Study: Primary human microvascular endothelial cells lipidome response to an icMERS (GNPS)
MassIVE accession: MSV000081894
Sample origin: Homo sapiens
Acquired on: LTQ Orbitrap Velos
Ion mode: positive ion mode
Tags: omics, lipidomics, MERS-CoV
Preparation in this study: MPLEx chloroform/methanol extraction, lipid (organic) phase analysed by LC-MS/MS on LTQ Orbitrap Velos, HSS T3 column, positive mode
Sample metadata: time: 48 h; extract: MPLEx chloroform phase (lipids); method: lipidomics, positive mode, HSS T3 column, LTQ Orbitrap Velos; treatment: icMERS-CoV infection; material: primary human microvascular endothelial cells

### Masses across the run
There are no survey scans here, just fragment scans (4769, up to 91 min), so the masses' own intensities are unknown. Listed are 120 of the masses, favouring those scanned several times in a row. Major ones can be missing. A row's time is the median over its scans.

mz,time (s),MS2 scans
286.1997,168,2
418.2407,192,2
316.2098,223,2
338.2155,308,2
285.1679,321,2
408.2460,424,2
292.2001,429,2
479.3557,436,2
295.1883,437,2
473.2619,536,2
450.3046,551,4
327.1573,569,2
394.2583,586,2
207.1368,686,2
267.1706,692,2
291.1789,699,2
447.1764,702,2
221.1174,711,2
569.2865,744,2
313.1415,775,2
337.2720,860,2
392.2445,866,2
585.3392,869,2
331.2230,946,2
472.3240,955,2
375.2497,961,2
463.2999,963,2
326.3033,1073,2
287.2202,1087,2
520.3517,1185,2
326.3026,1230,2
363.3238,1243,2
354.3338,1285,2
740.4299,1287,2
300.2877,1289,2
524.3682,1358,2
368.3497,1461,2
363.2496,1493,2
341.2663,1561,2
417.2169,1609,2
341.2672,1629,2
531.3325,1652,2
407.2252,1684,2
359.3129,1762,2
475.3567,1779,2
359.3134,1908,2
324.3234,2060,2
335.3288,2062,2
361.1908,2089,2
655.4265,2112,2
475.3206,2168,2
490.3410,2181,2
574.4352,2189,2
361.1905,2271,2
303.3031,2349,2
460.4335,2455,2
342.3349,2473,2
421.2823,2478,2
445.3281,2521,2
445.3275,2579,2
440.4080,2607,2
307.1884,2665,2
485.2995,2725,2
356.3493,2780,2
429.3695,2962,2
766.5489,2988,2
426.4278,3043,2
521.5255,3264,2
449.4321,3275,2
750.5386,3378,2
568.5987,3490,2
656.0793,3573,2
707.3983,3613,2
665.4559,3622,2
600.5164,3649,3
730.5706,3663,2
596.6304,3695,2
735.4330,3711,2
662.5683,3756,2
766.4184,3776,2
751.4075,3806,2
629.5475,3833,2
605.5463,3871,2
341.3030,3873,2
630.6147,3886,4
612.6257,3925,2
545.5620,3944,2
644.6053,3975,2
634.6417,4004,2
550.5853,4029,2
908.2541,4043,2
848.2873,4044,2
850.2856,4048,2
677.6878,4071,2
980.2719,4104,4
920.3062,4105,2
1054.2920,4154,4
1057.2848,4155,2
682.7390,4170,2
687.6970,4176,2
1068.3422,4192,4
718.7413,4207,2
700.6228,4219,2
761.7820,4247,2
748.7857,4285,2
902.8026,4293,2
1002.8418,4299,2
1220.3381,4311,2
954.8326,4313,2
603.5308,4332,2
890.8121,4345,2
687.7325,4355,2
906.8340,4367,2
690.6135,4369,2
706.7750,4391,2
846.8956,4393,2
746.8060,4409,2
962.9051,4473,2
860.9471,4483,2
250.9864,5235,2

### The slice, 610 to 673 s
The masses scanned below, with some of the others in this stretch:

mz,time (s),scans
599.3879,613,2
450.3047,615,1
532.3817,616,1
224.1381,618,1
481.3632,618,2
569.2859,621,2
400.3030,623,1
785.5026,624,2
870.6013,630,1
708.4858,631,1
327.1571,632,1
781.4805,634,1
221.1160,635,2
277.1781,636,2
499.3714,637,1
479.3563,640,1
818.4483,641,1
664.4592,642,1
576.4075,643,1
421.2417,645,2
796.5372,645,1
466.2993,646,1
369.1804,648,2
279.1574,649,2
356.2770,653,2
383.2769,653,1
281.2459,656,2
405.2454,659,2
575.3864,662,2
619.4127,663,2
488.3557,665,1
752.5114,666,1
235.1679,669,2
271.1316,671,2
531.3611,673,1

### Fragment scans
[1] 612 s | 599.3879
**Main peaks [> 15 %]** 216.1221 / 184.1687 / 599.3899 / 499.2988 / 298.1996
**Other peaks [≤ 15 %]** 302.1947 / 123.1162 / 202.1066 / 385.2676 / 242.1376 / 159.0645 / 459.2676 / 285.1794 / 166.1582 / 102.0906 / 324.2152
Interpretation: Fragments with one fitting formula: 159.0645 C7H11O4+, 123.1162 C9H15+. Tentative formulas, best first: C31H55N2O9+ 0.16.

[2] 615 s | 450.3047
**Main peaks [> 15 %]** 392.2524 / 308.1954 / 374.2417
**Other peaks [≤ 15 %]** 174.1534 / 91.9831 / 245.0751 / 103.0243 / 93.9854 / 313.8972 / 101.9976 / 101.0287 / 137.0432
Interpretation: Unknown.

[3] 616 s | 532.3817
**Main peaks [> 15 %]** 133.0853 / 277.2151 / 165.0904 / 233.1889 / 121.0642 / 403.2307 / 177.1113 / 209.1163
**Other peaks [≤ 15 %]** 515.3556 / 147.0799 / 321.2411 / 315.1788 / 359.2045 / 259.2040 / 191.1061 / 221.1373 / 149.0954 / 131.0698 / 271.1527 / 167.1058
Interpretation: [M+NH4]+ of C28H50O8, probably CC(C)(C)CC(C)(C)c1ccc(OCCOCCOCCOCCOCCOCCOCCO)cc1. Class: Benzene and substituted derivatives.
Assigned peaks: m/z 121.0642 C8H9O+; m/z 147.0799 C10H11O+; m/z 149.0954 C10H13O+; m/z 165.0904 C10H13O2+; m/z 191.1061 C12H15O2+; m/z 209.1163 C12H17O3+; m/z 233.1889 C16H25O+; m/z 259.2040 C18H27O+; m/z 277.2151 C18H29O2+; m/z 315.1788 C16H27O6+; m/z 359.2045 C18H31O7+; m/z 403.2307 C20H35O8+; m/z 515.3556 C28H51O8+ (loss of NH3)
Candidates for C28H50O8 [M+NH4]+, with the chance of each: CC(C)(C)CC(C)(C)c1ccc(OCCOCCOCCOCCOCCOCCOCCO)cc1: 74%; none of these: 26%

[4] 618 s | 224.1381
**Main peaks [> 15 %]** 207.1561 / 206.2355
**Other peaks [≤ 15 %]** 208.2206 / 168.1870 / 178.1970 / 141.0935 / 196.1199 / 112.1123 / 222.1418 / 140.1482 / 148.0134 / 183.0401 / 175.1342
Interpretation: Ion formula C11H18N3O2+; adduct and structure open. A better scan would help confirm this.

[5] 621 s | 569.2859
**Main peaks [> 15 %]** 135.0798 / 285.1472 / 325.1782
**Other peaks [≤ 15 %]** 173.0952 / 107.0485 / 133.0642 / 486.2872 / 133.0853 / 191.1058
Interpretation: Tentatively CC(C)(c1ccc(O)cc1)c1ccc(OCC(O)COc2ccc(C(C)(C)c3ccc(OCC4CO4)cc3)cc2)cc1 or a related isomer (C36H40O6, [M+H]+). Class: Benzene and substituted derivatives.
Assigned peaks: m/z 107.0485 C7H7O+; m/z 133.0642 C9H9O+; m/z 135.0798 C9H11O+; m/z 173.0952 C12H13O+; m/z 285.1472 C18H21O3+; m/z 325.1782 C21H25O3+

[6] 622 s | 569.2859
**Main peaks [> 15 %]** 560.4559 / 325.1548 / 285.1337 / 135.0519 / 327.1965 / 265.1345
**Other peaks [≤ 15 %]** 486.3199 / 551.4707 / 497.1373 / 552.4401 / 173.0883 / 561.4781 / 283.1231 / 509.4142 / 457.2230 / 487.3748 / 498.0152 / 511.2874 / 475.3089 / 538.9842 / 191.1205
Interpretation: Ion formula probably C36H41O6+. A better scan would help confirm this. Much of the strong signal is not assigned to this ion.

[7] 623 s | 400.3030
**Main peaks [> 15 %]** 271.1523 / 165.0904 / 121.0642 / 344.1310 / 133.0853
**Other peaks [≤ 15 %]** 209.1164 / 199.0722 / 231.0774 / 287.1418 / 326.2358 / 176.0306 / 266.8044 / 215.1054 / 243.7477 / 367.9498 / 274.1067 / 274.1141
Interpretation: Tentatively Triton X-45(n=4), CC(C)(C)CC(C)(C)c1ccc(OCCOCCOCCOCCO)cc1 or a related isomer (C22H38O5, [M+NH4]+). Class: Benzene and substituted derivatives.
Assigned peaks: m/z 121.0642 C8H9O+; m/z 165.0904 C10H13O2+; m/z 209.1164 C12H17O3+; m/z 215.1054 C14H15O2+; m/z 271.1523 C14H23O5+
Candidates for C22H38O5 [M+NH4]+, with the chance of each: Triton X-45(n=4), CC(C)(C)CC(C)(C)c1ccc(OCCOCCOCCOCCO)cc1: 36%; CCCCCC(C)(C)c1ccc(OCCOCCOCCOCCO)cc1: 4%; none of these: 60%

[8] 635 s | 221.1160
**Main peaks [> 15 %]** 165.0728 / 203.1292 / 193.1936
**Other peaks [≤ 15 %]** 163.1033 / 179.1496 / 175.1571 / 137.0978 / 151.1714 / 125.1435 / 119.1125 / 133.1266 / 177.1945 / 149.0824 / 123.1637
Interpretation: Ion formula C13H17O3+; adduct and structure open. A better scan would help confirm this. Much of the strong signal is not assigned to this ion.

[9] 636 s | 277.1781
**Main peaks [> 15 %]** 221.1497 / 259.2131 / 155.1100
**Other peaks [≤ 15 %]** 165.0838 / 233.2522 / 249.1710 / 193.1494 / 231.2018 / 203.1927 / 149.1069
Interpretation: Ion formula C17H25O3+; adduct and structure open. A better scan would help confirm this. Much of the strong signal is not assigned to this ion.

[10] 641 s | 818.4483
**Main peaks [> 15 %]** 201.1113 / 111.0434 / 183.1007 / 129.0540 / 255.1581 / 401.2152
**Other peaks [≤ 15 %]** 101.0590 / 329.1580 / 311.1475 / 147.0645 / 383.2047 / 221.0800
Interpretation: [M+NH4]+ of C40H64O16; best candidate, uncertain: O=C1CCCCC(=O)OCCCCOC(=O)CCCCC(=O)OCCCCOC(=O)CCCCC(=O)OCCCCOC(=O)CCCCC(=O)OCCCCO1.
Assigned peaks: m/z 101.0590 C5H9O2+; m/z 111.0434 C6H7O2+; m/z 129.0540 C6H9O3+; m/z 147.0645 C6H11O4+; m/z 183.1007 C10H15O3+; m/z 201.1113 C10H17O4+; m/z 255.1581 C14H23O4+; m/z 311.1475 C16H23O6+; m/z 329.1580 C16H25O7+; m/z 383.2047 C20H31O7+; m/z 401.2152 C20H33O8+
Candidates for C40H64O16 [M+NH4]+, with the chance of each: O=C1CCCCC(=O)OCCCCOC(=O)CCCCC(=O)OCCCCOC(=O)CCCCC(=O)OCCCCOC(=O)CCCCC(=O)OCCCCO1: 61%; none of these: 39%

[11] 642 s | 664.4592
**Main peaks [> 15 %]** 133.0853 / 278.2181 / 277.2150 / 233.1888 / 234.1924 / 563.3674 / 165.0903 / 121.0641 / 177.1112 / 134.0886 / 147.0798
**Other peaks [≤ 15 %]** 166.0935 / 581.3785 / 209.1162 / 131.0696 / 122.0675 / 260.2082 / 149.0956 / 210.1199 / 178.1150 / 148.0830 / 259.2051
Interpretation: Tentatively Oxtoxynol-10, CC(C)(C)CC(C)(C)c1ccc(OCCOCCOCCOCCOCCOCCOCCOCCOCCOCCO)cc1 or a related isomer (C34H62O11, [M+NH4]+). Class: Benzene and substituted derivatives.
Assigned peaks: m/z 121.0641 C8H9O+; m/z 131.0696 C6H11O3+; m/z 133.0853 C6H13O3+; m/z 147.0798 C10H11O+; m/z 149.0956 C10H13O+; m/z 165.0903 C10H13O2+; m/z 177.1112 C8H17O4+; m/z 209.1162 C12H17O3+; m/z 233.1888 C16H25O+; m/z 259.2051 C18H27O+; m/z 277.2150 C18H29O2+
Candidates for C34H62O11 [M+NH4]+, with the chance of each: Oxtoxynol-10, CC(C)(C)CC(C)(C)c1ccc(OCCOCCOCCOCCOCCOCCOCCOCCOCCOCCO)cc1: 36%; CCCCCCCCc1ccc(OCCOCCOCCOCCOCCOCCOCCOCCOCCOCCO)cc1: 8%; CCCCCC(C)(C)c1ccc(OCCOCCOCCOCCOCCOCCOCCOCCOCCOCCO)cc1: 5%; none of these: 51%

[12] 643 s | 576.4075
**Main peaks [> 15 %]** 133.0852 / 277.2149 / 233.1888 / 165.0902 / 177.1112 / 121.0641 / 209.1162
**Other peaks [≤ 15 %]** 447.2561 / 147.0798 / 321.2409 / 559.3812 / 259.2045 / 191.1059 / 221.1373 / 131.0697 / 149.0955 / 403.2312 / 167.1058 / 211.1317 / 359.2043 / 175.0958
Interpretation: [M+NH4]+ of C30H54O9; best candidate, uncertain: Anapoe-X-114, CC(C)(C)CC(C)(C)c1ccc(OCCOCCOCCOCCOCCOCCOCCOCCO)cc1. Class: Benzene and substituted derivatives.
Assigned peaks: m/z 121.0641 C8H9O+; m/z 131.0697 C6H11O3+; m/z 133.0852 C6H13O3+; m/z 147.0798 C10H11O+; m/z 149.0955 C10H13O+; m/z 165.0902 C10H13O2+; m/z 167.1058 C10H15O2+; m/z 177.1112 C8H17O4+; m/z 191.1059 C12H15O2+; m/z 209.1162 C12H17O3+; m/z 221.1373 C10H21O5+; m/z 233.1888 C16H25O+; m/z 259.2045 C18H27O+; m/z 277.2149 C18H29O2+; m/z 403.2312 C20H35O8+; m/z 447.2561 C22H39O9+; m/z 559.3812 C30H55O9+ (loss of NH3)
Candidates for C30H54O9 [M+NH4]+, with the chance of each: Anapoe-X-114, CC(C)(C)CC(C)(C)c1ccc(OCCOCCOCCOCCOCCOCCOCCOCCO)cc1: 61%; none of these: 39%

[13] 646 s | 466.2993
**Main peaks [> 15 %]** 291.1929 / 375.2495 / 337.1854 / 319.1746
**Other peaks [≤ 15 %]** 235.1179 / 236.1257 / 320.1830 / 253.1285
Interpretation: No confident match or formula.

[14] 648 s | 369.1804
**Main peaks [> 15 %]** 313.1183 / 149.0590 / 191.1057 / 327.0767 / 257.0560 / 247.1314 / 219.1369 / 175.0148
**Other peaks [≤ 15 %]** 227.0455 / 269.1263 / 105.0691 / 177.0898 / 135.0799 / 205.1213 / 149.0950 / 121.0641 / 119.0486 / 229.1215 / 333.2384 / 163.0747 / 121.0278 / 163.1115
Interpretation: Precursor loses C4H8 to 313.1183. Fragments with one fitting formula: 163.1115 C11H15O+, 135.0799 C9H11O+, 121.0641 C8H9O+, 105.0691 C8H9+. Tentative formulas, best first: C19H30O5P+ 0.49.

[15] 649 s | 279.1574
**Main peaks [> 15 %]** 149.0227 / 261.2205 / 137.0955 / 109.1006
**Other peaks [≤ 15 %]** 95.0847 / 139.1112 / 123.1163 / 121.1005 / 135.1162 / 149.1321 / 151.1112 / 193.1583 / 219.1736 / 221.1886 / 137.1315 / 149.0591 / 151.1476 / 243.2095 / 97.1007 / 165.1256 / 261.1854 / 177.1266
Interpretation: C16H23O4+; most likely C16H22O4 as [M+H]+. No structure assigned. Class: Benzene and substituted derivatives.
Assigned peaks: m/z 95.0847 C7H11+; m/z 97.1007 C7H13+; m/z 109.1006 C8H13+; m/z 121.1005 C9H13+; m/z 123.1163 C9H15+; m/z 135.1162 C10H15+; m/z 137.0955 C9H13O+; m/z 137.1315 C10H17+; m/z 139.1112 C9H15O+; m/z 149.0227 C8H5O3+; m/z 149.0591 C9H9O2+; m/z 149.1321 C11H17+; m/z 151.1112 C10H15O+; m/z 151.1476 C11H19+; m/z 165.1256 C11H17O+; m/z 193.1583 C13H21O+ (loss of C3H2O3)
Candidates for C16H22O4 [M+H]+, with the chance of each: Dibutyl phthalate, CCCCOC(=O)c1ccccc1C(=O)OCCCC: 20%; Diisobutyl phthalate, CC(C)COC(=O)c1ccccc1C(=O)OCC(C)C: 11%; MEHP, CCCCC(CC)COC(=O)c1ccccc1C(=O)O: 6%; Octyl hydrogen phthalate, CCCCCCCCOC(=O)c1ccccc1C(=O)O: 4%; none of these: 59%

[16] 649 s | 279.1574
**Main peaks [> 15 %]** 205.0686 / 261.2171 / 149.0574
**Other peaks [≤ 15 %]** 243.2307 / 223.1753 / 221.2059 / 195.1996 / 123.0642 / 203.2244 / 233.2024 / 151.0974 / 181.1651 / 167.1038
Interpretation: Ion formula C16H23O4+; adduct and structure open. A better scan would help confirm this. Much of the strong signal is not assigned to this ion.

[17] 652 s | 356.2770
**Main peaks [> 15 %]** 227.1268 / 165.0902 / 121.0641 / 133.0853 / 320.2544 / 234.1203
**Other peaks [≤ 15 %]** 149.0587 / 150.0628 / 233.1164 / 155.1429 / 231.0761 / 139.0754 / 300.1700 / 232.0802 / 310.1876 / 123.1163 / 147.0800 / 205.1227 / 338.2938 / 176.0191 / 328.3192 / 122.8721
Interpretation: C20H38NO4+; most likely C20H34O4 as [M+NH4]+. No structure assigned.
Assigned peaks: m/z 121.0641 C8H9O+; m/z 123.1163 C9H15+; m/z 139.0754 C8H11O2+; m/z 147.0800 C10H11O+; m/z 149.0587 C9H9O2+; m/z 155.1429 C10H19O+; m/z 165.0902 C10H13O2+; m/z 227.1268 C12H19O4+
Candidates for C20H34O4 [M+NH4]+, with the chance of each: CC(C)(C)CC(C)(C)c1ccc(OCCOCCOCCO)cc1: 32%; 2-[2-(2-octoxyethoxy)ethoxy]ethoxybenzene, CCCCCCCCOCCOCCOCCOc1ccccc1: 5%; none of these: 63%

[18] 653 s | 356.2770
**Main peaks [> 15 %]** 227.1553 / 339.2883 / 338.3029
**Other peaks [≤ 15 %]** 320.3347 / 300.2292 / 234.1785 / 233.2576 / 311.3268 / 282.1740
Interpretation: Ion formula probably C20H38NO4+. A better scan would help confirm this. Much of the strong signal is not assigned to this ion.

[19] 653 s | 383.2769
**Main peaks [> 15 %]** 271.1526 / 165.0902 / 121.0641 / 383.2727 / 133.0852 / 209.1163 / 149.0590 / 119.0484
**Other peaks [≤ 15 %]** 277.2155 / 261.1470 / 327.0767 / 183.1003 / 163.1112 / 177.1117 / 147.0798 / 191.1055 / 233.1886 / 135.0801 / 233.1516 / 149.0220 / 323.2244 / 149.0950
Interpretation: [M+H]+ of C22H38O5, probably Triton X-45(n=4), CC(C)(C)CC(C)(C)c1ccc(OCCOCCOCCOCCO)cc1. Class: Benzene and substituted derivatives.
Assigned peaks: m/z 119.0484 C8H7O+; m/z 121.0641 C8H9O+; m/z 135.0801 C9H11O+; m/z 147.0798 C10H11O+; m/z 149.0590 C9H9O2+; m/z 163.1112 C11H15O+; m/z 165.0902 C10H13O2+; m/z 183.1003 C10H15O3+; m/z 191.1055 C12H15O2+; m/z 209.1163 C12H17O3+; m/z 233.1886 C16H25O+; m/z 271.1526 C14H23O5+; m/z 277.2155 C18H29O2+; m/z 383.2727 C22H39O5+ precursor
Candidates for C22H38O5 [M+H]+, with the chance of each: Triton X-45(n=4), CC(C)(C)CC(C)(C)c1ccc(OCCOCCOCCOCCO)cc1: 75%; none of these: 25%

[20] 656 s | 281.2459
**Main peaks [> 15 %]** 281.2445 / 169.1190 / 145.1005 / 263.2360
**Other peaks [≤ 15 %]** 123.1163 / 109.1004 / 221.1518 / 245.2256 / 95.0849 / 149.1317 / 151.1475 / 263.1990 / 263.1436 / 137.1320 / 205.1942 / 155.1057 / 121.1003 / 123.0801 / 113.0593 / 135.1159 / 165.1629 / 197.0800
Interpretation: Ion formula probably C18H33O2+.
Assigned peaks: m/z 95.0849 C7H11+; m/z 109.1004 C8H13+; m/z 113.0593 C6H9O2+; m/z 121.1003 C9H13+; m/z 123.0801 C8H11O+; m/z 123.1163 C9H15+; m/z 135.1159 C10H15+; m/z 137.1320 C10H17+; m/z 145.1005 C11H13+; m/z 149.1317 C11H17+; m/z 151.1475 C11H19+; m/z 155.1057 C9H15O2+; m/z 165.1629 C12H21+; m/z 205.1942 C15H25+ (loss of C3H8O2); m/z 245.2256 C18H29+ (loss of 2 H2O); m/z 263.2360 C18H31O+ (loss of H2O); m/z 281.2445 C18H33O2+ precursor

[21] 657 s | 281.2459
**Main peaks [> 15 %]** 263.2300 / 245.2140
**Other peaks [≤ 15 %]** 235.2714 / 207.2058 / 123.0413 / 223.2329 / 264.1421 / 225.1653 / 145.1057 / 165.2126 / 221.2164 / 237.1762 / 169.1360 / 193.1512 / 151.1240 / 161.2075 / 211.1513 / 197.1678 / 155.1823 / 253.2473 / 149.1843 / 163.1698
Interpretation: Ion formula probably C18H33O2+. Much of the strong signal is not assigned to this ion.

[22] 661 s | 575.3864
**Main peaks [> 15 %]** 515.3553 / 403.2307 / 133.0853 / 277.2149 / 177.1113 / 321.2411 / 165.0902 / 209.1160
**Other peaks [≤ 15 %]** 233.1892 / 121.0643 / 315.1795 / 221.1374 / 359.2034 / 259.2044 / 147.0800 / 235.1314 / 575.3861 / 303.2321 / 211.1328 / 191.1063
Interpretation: Fragments with one fitting formula: 133.0853 C6H13O3+, 121.0643 C8H9O+.

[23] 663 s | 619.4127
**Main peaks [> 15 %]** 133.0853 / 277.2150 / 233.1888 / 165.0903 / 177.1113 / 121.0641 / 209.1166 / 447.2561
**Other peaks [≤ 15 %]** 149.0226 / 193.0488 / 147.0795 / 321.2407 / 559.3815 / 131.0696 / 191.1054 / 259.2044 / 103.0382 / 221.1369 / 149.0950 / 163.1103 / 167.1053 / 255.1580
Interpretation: Fragments with one fitting formula: 133.0853 C6H13O3+, 131.0696 C6H11O3+, 121.0641 C8H9O+, 103.0382 C4H7O3+. Tentative formulas, best first: C31H59N2O10+ 0.48.

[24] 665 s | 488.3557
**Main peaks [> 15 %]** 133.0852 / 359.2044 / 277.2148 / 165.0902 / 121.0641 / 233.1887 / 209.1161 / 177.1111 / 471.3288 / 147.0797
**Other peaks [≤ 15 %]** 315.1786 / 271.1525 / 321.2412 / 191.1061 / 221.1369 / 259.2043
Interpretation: [M+NH4]+ of C26H46O7, probably CC(C)(C)CC(C)(C)c1ccc(OCCOCCOCCOCCOCCOCCO)cc1. Class: Benzene and substituted derivatives.
Assigned peaks: m/z 121.0641 C8H9O+; m/z 147.0797 C10H11O+; m/z 165.0902 C10H13O2+; m/z 209.1161 C12H17O3+; m/z 233.1887 C16H25O+; m/z 271.1525 C14H23O5+; m/z 315.1786 C16H27O6+; m/z 359.2044 C18H31O7+; m/z 471.3288 C26H47O7+ (loss of NH3)
Candidates for C26H46O7 [M+NH4]+, with the chance of each: CC(C)(C)CC(C)(C)c1ccc(OCCOCCOCCOCCOCCOCCO)cc1: 73%; none of these: 27%

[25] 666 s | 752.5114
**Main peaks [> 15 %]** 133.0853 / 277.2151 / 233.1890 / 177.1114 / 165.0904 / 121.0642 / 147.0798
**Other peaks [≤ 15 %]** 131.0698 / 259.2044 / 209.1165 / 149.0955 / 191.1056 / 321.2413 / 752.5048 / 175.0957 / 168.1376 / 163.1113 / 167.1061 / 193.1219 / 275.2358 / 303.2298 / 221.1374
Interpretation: Tentatively CC(C)(C)CC(C)(C)c1ccc(OCCOCCOCCOCCOCCOCCOCCOCCOCCOCCOCCOCCO)cc1 or a related isomer (C38H70O13, [M+NH4]+).
Assigned peaks: m/z 121.0642 C8H9O+; m/z 131.0698 C6H11O3+; m/z 133.0853 C6H13O3+; m/z 147.0798 C10H11O+; m/z 149.0955 C10H13O+; m/z 163.1113 C11H15O+; m/z 165.0904 C10H13O2+; m/z 167.1061 C10H15O2+; m/z 168.1376 C10H18NO+; m/z 175.0957 C8H15O4+; m/z 177.1114 C8H17O4+; m/z 191.1056 C12H15O2+; m/z 209.1165 C12H17O3+; m/z 233.1890 C16H25O+; m/z 259.2044 C18H27O+; m/z 277.2151 C18H29O2+; m/z 321.2413 C20H33O3+; m/z 752.5048 C38H74NO13+ precursor
Candidates for C38H70O13 [M+NH4]+, with the chance of each: CC(C)(C)CC(C)(C)c1ccc(OCCOCCOCCOCCOCCOCCOCCOCCOCCOCCOCCOCCO)cc1: 25%; CCCCCCCCc1ccc(OCCOCCOCCOCCOCCOCCOCCOCCOCCOCCOCCOCCO)cc1: 17%; none of these: 58%

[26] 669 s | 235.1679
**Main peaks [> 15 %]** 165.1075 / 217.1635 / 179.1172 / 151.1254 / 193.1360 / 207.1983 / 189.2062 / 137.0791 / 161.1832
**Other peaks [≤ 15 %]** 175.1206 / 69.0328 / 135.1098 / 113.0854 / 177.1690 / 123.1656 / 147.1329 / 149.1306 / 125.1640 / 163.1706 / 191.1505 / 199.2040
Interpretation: Ion formula C15H23O2+; adduct and structure open. A better scan would help confirm this. Much of the strong signal is not assigned to this ion.

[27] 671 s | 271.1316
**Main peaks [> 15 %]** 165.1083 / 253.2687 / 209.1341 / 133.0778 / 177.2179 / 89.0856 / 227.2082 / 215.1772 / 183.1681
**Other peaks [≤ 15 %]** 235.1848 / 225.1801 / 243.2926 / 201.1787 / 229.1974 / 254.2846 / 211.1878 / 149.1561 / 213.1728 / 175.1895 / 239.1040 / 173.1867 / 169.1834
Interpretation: Ion formula probably C17H19O3+. A better scan would help confirm this. Much of the strong signal is not assigned to this ion.

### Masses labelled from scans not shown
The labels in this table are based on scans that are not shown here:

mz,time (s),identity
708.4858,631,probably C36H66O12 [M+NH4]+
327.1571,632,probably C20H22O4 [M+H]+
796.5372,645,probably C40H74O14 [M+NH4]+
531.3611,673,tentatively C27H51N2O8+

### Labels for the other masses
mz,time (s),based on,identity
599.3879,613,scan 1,unknown
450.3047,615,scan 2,unknown
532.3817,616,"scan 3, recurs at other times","likely CC(C)(C)CC(C)(C)c1ccc(OCCOCCOCCOCCOCCOCCOCCO)cc1, C28H50O8 [M+NH4]+, usually a lab contaminant (perhaps background, or a peak's tail)"
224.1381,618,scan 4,probably C11H18N3O2+
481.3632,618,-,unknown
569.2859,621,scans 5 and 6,"tentatively CC(C)(c1ccc(O)cc1)c1ccc(OCC(O)COc2ccc(C(C)(C)c3ccc(OCC4CO4)cc3)cc2)cc1 or an isomer, C36H40O6 [M+H]+, usually a lab contaminant"
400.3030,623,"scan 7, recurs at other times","tentatively Triton X-45(n=4) or an isomer, C22H38O5 [M+NH4]+, usually a lab contaminant (perhaps background, or a peak's tail)"
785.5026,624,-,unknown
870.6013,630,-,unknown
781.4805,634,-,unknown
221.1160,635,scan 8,probably C13H17O3+ (the spectrum may be mixed)
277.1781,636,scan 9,probably C17H25O3+ (the spectrum may be mixed)
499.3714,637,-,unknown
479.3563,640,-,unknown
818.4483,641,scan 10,"tentatively O=C1CCCCC(=O)OCCCCOC(=O)CCCCC(=O)OCCCCOC(=O)CCCCC(=O)OCCCCOC(=O)CCCCC(=O)OCCCCO1, C40H64O16 [M+NH4]+, usually a lab contaminant"
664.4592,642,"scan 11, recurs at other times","tentatively Oxtoxynol-10 or an isomer, C34H62O11 [M+NH4]+, usually a lab contaminant (perhaps background, or a peak's tail)"
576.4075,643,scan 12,"tentatively Anapoe-X-114, C30H54O9 [M+NH4]+, usually a lab contaminant"
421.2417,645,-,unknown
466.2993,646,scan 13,unknown
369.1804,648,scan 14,unknown
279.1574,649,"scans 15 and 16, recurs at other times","probably C16H22O4 [M+H]+ (perhaps background, or a peak's tail)"
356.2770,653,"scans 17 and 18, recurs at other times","probably C20H34O4 [M+NH4]+ (perhaps background, or a peak's tail)"
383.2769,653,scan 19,"likely Triton X-45(n=4), C22H38O5 [M+H]+, usually a lab contaminant"
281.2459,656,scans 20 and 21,tentatively C18H33O2+
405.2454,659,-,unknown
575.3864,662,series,"probably an ethoxylated polymer, in a series 44.026 Da apart in neutral mass"
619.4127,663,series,"probably an ethoxylated polymer, in a series 44.026 Da apart in neutral mass"
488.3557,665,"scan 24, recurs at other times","likely CC(C)(C)CC(C)(C)c1ccc(OCCOCCOCCOCCOCCOCCO)cc1, C26H46O7 [M+NH4]+, usually a lab contaminant (perhaps background, or a peak's tail)"
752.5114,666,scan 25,"tentatively CC(C)(C)CC(C)(C)c1ccc(OCCOCCOCCOCCOCCOCCOCCOCCOCCOCCOCCOCCO)cc1 or an isomer, C38H70O13 [M+NH4]+, usually a lab contaminant"
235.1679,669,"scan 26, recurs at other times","probably C15H23O2+ (the spectrum may be mixed) (perhaps background, or a peak's tail)"
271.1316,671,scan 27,tentatively C17H19O3+ (the spectrum may be mixed)